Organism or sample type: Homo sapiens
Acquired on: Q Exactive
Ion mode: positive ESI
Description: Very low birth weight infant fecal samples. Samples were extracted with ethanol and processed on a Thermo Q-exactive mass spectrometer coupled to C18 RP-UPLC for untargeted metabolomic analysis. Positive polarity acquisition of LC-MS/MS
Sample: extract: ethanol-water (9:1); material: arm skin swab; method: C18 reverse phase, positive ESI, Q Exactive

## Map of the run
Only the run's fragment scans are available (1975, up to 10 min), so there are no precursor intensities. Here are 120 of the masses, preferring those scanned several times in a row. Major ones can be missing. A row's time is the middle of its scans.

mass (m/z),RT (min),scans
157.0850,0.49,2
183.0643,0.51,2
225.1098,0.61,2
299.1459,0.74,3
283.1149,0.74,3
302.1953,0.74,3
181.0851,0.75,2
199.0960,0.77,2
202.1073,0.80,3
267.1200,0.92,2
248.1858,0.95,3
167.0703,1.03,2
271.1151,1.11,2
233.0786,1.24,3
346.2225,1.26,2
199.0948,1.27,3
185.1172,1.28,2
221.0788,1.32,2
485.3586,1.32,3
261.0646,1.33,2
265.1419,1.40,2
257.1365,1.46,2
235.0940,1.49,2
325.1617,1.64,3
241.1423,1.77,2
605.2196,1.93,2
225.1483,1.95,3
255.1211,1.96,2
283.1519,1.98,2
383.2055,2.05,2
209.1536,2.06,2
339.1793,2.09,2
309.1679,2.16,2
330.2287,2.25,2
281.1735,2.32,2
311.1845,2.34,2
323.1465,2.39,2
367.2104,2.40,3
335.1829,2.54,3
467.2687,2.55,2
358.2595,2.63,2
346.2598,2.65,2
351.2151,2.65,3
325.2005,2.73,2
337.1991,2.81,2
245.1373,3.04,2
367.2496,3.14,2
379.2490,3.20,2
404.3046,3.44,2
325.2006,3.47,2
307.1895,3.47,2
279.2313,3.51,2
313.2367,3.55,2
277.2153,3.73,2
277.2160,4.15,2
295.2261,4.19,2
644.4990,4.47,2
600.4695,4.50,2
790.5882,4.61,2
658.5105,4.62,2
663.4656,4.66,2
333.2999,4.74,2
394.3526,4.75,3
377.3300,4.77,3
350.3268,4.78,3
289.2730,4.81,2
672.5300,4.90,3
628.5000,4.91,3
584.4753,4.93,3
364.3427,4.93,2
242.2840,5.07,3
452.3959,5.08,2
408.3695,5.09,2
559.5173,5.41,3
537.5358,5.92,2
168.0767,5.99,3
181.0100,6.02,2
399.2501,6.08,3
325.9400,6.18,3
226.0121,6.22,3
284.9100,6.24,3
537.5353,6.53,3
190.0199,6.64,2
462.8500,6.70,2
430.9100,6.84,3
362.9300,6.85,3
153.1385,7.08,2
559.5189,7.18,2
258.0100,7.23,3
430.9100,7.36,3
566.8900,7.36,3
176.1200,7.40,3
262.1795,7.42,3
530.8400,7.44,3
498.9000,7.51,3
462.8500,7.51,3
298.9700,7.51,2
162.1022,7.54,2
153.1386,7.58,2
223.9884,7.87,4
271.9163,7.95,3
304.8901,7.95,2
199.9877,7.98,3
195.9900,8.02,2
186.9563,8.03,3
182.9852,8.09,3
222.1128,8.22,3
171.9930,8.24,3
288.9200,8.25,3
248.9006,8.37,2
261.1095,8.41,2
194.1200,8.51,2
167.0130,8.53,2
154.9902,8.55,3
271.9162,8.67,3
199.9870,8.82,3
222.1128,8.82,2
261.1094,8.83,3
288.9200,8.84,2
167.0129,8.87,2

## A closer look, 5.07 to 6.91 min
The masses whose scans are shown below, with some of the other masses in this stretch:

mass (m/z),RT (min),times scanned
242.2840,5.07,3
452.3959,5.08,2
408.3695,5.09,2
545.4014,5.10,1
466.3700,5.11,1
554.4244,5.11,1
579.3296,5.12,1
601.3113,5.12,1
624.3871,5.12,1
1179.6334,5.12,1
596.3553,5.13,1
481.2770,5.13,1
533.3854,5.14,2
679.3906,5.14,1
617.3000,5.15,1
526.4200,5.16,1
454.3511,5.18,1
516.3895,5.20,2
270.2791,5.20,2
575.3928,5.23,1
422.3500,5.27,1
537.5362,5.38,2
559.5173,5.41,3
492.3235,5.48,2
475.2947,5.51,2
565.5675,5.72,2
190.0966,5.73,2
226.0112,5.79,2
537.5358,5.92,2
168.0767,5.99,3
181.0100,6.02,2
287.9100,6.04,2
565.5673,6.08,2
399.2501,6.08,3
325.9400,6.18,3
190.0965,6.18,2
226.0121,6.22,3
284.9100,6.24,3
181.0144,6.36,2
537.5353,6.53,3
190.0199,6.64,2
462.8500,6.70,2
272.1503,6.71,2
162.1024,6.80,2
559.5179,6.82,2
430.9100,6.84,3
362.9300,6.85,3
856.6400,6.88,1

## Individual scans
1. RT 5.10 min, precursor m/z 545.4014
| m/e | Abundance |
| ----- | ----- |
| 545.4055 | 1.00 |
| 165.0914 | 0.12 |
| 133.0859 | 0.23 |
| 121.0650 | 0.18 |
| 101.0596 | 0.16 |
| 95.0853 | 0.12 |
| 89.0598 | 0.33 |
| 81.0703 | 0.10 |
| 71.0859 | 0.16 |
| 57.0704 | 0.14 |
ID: Ion C28H58NaO8+, likely [M+Na]+ of C28H58O8; structure open. Another ion of the same compound would help confirm this.
Annotated peaks:
- 545.4055 = C28H58NaO8+ (precursor)
- 165.0914 = C10H13O2+
- 121.0650 = C8H9O+
- 101.0596 = C5H9O2+
- 95.0853 = C7H11+
- 81.0703 = C6H9+
- 71.0859 = C5H11+
- 57.0704 = C4H9+

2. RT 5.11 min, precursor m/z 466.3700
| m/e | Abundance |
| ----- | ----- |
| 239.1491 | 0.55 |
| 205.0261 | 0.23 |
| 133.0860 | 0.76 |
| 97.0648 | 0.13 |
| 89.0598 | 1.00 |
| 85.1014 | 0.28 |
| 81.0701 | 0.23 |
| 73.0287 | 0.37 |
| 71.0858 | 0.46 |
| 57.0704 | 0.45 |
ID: By mass alone: 89.0598 C4H9O2+, 85.1014 C6H13+, 81.0701 C6H9+, 73.0287 C3H5O2+, 71.0858 C5H11+, 57.0704 C4H9+.

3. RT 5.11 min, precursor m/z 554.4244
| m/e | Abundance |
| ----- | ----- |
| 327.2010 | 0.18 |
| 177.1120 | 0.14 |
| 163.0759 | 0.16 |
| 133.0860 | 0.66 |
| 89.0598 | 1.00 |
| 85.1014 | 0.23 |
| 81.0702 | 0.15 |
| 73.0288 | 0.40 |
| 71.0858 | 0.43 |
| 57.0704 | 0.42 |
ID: Ion C28H60NO9+, likely [M+NH4]+ of C28H56O9; structure open. A better scan would help confirm this.
Ranked candidates for C28H56O9 [M+NH4]+:
- CCCCCCCCCCCCCC(=O)OCCOCCOCCOCCOCCOCCOCCO: 0.21
- none of these: 0.79
Annotated peaks:
- 327.2010 = C14H31O8+
- 177.1120 = C8H17O4+
- 163.0759 = C10H11O2+
- 133.0860 = C6H13O3+
- 89.0598 = C4H9O2+
- 85.1014 = C6H13+
- 81.0702 = C6H9+
- 73.0288 = C3H5O2+
- 71.0858 = C5H11+
- 57.0704 = C4H9+

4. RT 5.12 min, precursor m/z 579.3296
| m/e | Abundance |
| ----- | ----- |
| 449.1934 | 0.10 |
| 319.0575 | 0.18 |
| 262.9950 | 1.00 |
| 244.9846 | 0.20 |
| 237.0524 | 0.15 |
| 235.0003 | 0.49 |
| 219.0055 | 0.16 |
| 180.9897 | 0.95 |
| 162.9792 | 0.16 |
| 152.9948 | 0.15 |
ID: Ion C28H52O10P+, likely [M+H]+ of C28H51O10P; structure open.
Ranked candidates for C28H51O10P [M+H]+:
- CCCCOC(=O)CC(C(=O)OCCCC)P(=O)(OCCCC)C(CC(=O)OCCCC)C(=O)OCCCC (in silico): 0.18
- none of these: 0.82
Annotated peaks:
- 449.1934 = C20H34O9P+ loss of C8H18O
- 262.9950 = C8H8O8P+
- 244.9846 = C8H6O7P+
- 237.0524 = C8H14O6P+
- 235.0003 = C7H8O7P+
- 219.0055 = C7H8O6P+
- 180.9897 = C4H6O6P+
- 162.9792 = C4H4O5P+
- 152.9948 = C3H6O5P+

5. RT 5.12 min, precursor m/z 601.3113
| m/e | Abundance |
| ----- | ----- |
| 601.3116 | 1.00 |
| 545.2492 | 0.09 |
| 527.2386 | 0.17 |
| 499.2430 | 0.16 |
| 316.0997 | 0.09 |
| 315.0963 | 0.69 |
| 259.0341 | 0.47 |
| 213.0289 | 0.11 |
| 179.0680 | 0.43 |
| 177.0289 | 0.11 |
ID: Elutes with scan 4, and together they fit one molecule, C28H51O10P, as [M+H]+ there and [M+Na]+ here. So this ion is probably C28H51NaO10P+.
Annotated peaks:
- 601.3116 = C28H51NaO10P+ (precursor)
- 545.2492 = C24H43NaO10P+ loss of C4H8
- 527.2386 = C24H41NaO9P+ loss of C4H10O
- 315.0963 = C12H21NaO6P+
- 259.0341 = C8H13NaO6P+
- 213.0289 = C7H11NaO4P+
- 179.0680 = C8H12NaO3+
- 177.0289 = C4H11NaO4P+

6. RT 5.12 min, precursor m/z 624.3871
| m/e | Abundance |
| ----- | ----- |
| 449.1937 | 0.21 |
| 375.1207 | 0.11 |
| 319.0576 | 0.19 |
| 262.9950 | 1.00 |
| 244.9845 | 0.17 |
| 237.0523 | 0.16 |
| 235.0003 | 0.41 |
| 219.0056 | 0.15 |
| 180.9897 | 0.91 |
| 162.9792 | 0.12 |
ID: Ion formula probably C30H59NO10P+.
Annotated peaks:
- 319.0576 = C12H16O8P+
- 262.9950 = C8H8O8P+
- 244.9845 = C8H6O7P+
- 237.0523 = C8H14O6P+
- 235.0003 = C7H8O7P+
- 219.0056 = C7H8O6P+
- 180.9897 = C4H6O6P+
- 162.9792 = C4H4O5P+

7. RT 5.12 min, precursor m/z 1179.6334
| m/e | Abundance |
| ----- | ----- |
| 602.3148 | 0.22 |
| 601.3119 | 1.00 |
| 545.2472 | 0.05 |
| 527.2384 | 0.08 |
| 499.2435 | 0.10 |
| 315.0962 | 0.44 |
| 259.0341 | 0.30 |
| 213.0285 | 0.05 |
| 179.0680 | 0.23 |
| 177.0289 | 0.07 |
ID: Comes out with scan 4, and together they fit one molecule, C28H51O10P, as [M+H]+ there and [2M+Na]+ here. The ion is then C56H102NaO20P2+.

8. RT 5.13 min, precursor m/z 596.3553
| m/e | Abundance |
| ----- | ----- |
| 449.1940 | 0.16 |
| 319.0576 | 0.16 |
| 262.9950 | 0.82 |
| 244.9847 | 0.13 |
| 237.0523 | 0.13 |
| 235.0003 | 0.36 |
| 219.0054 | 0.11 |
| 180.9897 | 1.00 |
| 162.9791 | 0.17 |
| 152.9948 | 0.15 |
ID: Comes out with scan 4, and the two masses fit one molecule, C28H51O10P, as [M+H]+ there and [M+NH4]+ here. So this ion is probably C28H55NO10P+.
Annotated peaks:
- 319.0576 = C12H16O8P+
- 262.9950 = C8H8O8P+
- 244.9847 = C8H6O7P+
- 237.0523 = C8H14O6P+
- 235.0003 = C7H8O7P+
- 219.0054 = C7H8O6P+
- 180.9897 = C4H6O6P+
- 162.9791 = C4H4O5P+
- 152.9948 = C3H6O5P+

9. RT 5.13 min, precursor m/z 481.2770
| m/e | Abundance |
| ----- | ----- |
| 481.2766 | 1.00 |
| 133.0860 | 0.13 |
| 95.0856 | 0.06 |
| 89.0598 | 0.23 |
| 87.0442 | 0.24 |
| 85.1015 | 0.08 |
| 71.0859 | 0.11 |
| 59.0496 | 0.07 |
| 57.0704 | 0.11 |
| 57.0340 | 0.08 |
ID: Ion C24H42NaO8+, likely [M+Na]+ of C24H42O8; structure open. Likely class: Carboxylic acids and derivatives. Another ion of the same compound would help confirm this.
Annotated peaks:
- 481.2766 = C24H42NaO8+ (precursor)
- 133.0860 = C6H13O3+
- 95.0856 = C7H11+
- 89.0598 = C4H9O2+
- 87.0442 = C4H7O2+
- 85.1015 = C6H13+
- 71.0859 = C5H11+
- 59.0496 = C3H7O+
- 57.0704 = C4H9+
- 57.0340 = C3H5O+

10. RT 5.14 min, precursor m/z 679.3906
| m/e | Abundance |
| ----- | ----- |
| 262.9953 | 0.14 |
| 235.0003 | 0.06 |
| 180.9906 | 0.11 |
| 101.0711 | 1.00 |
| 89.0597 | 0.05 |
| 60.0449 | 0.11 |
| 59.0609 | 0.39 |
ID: By mass alone: 101.0711 C4H9N2O+, 89.0597 C4H9O2+, 60.0449 C2H6NO+, 59.0609 C2H7N2+.

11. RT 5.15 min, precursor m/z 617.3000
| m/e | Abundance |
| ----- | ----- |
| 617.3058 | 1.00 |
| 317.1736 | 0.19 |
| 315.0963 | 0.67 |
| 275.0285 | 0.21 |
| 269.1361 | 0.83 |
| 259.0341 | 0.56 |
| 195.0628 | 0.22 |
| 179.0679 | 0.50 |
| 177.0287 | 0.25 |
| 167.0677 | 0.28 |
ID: Not annotated.

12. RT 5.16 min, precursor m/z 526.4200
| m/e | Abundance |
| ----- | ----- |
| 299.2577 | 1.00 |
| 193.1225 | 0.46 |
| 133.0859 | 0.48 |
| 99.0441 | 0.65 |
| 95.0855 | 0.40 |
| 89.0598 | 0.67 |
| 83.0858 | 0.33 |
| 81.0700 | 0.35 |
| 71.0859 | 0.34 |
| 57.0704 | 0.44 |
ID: By mass alone: 95.0855 C7H11+, 89.0598 C4H9O2+, 83.0858 C6H11+, 81.0700 C6H9+, 71.0859 C5H11+, 57.0704 C4H9+.

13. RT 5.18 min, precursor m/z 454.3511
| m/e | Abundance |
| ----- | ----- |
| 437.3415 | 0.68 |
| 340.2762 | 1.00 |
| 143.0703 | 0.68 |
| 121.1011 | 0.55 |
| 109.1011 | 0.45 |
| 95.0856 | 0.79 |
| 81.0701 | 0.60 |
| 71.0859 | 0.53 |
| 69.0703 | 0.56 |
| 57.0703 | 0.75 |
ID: By mass alone: 121.1011 C9H13+, 109.1011 C8H13+, 95.0856 C7H11+, 81.0701 C6H9+, 71.0859 C5H11+, 69.0703 C5H9+, 57.0703 C4H9+.

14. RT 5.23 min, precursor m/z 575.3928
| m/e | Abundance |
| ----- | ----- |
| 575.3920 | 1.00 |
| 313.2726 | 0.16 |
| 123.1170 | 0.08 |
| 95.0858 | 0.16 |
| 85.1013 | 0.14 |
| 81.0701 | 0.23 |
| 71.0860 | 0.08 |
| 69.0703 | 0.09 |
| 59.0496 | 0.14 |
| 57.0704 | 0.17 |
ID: By mass alone: 123.1170 C9H15+, 95.0858 C7H11+, 85.1013 C6H13+, 81.0701 C6H9+, 71.0860 C5H11+, 69.0703 C5H9+, 59.0496 C3H7O+, 57.0704 C4H9+. Ranked ion formulas (unconfirmed): C34H55O7+, score 0.47.

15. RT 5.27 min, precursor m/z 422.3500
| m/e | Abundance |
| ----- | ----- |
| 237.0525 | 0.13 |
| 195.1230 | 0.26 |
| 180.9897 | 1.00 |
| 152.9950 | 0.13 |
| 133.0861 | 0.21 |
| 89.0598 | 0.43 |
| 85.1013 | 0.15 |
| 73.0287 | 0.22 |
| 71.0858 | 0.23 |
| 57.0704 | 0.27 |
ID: By mass alone: 89.0598 C4H9O2+, 85.1013 C6H13+, 73.0287 C3H5O2+, 71.0858 C5H11+, 57.0704 C4H9+.

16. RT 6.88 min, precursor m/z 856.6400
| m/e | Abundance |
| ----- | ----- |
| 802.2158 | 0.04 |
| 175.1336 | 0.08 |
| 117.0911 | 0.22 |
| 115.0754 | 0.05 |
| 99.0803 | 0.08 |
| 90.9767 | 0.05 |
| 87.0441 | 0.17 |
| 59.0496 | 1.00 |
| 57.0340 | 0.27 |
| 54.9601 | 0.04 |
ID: By mass alone: 87.0441 C4H7O2+, 59.0496 C3H7O+, 57.0340 C3H5O+.

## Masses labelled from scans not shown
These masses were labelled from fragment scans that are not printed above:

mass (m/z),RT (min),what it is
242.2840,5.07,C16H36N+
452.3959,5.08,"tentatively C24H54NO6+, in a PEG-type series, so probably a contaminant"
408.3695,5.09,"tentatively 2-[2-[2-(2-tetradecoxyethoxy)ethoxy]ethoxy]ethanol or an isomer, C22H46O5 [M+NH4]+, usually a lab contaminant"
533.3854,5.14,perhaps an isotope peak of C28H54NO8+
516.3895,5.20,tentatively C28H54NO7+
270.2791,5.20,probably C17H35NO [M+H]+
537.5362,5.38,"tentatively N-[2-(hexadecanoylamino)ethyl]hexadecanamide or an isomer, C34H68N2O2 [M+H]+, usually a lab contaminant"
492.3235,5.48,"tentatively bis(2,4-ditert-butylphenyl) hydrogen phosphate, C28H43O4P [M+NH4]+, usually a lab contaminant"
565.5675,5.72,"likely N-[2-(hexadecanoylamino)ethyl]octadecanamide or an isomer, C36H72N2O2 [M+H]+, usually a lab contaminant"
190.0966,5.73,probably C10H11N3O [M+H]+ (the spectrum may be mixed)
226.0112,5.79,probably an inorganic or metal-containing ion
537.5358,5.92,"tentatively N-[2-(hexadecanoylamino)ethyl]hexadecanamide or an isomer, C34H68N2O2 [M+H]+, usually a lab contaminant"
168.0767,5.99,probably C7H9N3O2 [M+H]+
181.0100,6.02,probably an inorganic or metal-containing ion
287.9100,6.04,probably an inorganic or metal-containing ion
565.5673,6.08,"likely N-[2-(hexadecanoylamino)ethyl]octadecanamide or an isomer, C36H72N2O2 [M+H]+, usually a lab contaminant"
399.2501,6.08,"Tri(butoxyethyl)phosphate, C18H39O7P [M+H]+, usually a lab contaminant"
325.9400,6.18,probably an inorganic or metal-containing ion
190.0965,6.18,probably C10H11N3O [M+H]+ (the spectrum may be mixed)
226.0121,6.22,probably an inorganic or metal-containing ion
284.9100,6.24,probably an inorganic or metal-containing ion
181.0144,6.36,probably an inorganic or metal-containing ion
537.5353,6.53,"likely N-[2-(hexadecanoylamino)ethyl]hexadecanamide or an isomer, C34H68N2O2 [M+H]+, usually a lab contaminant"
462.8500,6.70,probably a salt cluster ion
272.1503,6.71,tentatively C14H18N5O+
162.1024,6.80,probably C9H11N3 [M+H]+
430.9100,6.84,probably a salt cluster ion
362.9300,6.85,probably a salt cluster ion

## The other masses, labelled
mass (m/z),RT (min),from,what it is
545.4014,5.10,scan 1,probably C28H58O8 [M+Na]+
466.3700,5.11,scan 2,not assigned
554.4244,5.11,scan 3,probably C28H56O9 [M+NH4]+
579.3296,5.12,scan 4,probably C28H51O10P [M+H]+
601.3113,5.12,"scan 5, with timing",probably [M+Na]+ of the molecule that gives 579.3296 (C28H51O10P)
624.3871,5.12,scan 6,tentatively C30H59NO10P+
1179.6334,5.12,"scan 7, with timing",probably [2M+Na]+ of the molecule that gives 579.3296 (C28H51O10P)
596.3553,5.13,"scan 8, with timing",probably [M+NH4]+ of the molecule that gives 579.3296 (C28H51O10P)
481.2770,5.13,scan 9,probably C24H42O8 [M+Na]+
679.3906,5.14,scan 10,not assigned
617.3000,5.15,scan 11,not assigned
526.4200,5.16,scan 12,not assigned
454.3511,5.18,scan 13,not assigned
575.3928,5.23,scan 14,not assigned
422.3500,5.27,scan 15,not assigned
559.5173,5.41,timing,"probably [M+Na]+ of the molecule that gives 537.5362 (tentatively N-[2-(hexadecanoylamino)ethyl]hexadecanamide or an isomer), usually a lab contaminant"
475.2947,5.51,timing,"probably [M+H]+ of the molecule that gives 492.3235 (C28H43O4P), usually a lab contaminant"
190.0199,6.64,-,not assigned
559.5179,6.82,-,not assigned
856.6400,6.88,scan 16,not assigned

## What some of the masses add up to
- At 5.12 min, 4 masses probably come from one molecule, C28H51O10P: 579.3296 [M+H]+, 601.3113 [M+Na]+, 596.3553 [M+NH4]+ and 1179.6334 [2M+Na]+.
- At 5.38 min, 2 masses probably come from one molecule, tentatively N-[2-(hexadecanoylamino)ethyl]hexadecanamide or an isomer (C34H68N2O2), usually a lab contaminant: 537.5362 [M+H]+ and 559.5173 [M+Na]+.
- At 5.48 min, 2 masses probably come from one molecule, tentatively bis(2,4-ditert-butylphenyl) hydrogen phosphate (C28H43O4P), usually a lab contaminant: 492.3235 [M+NH4]+ and 475.2947 [M+H]+.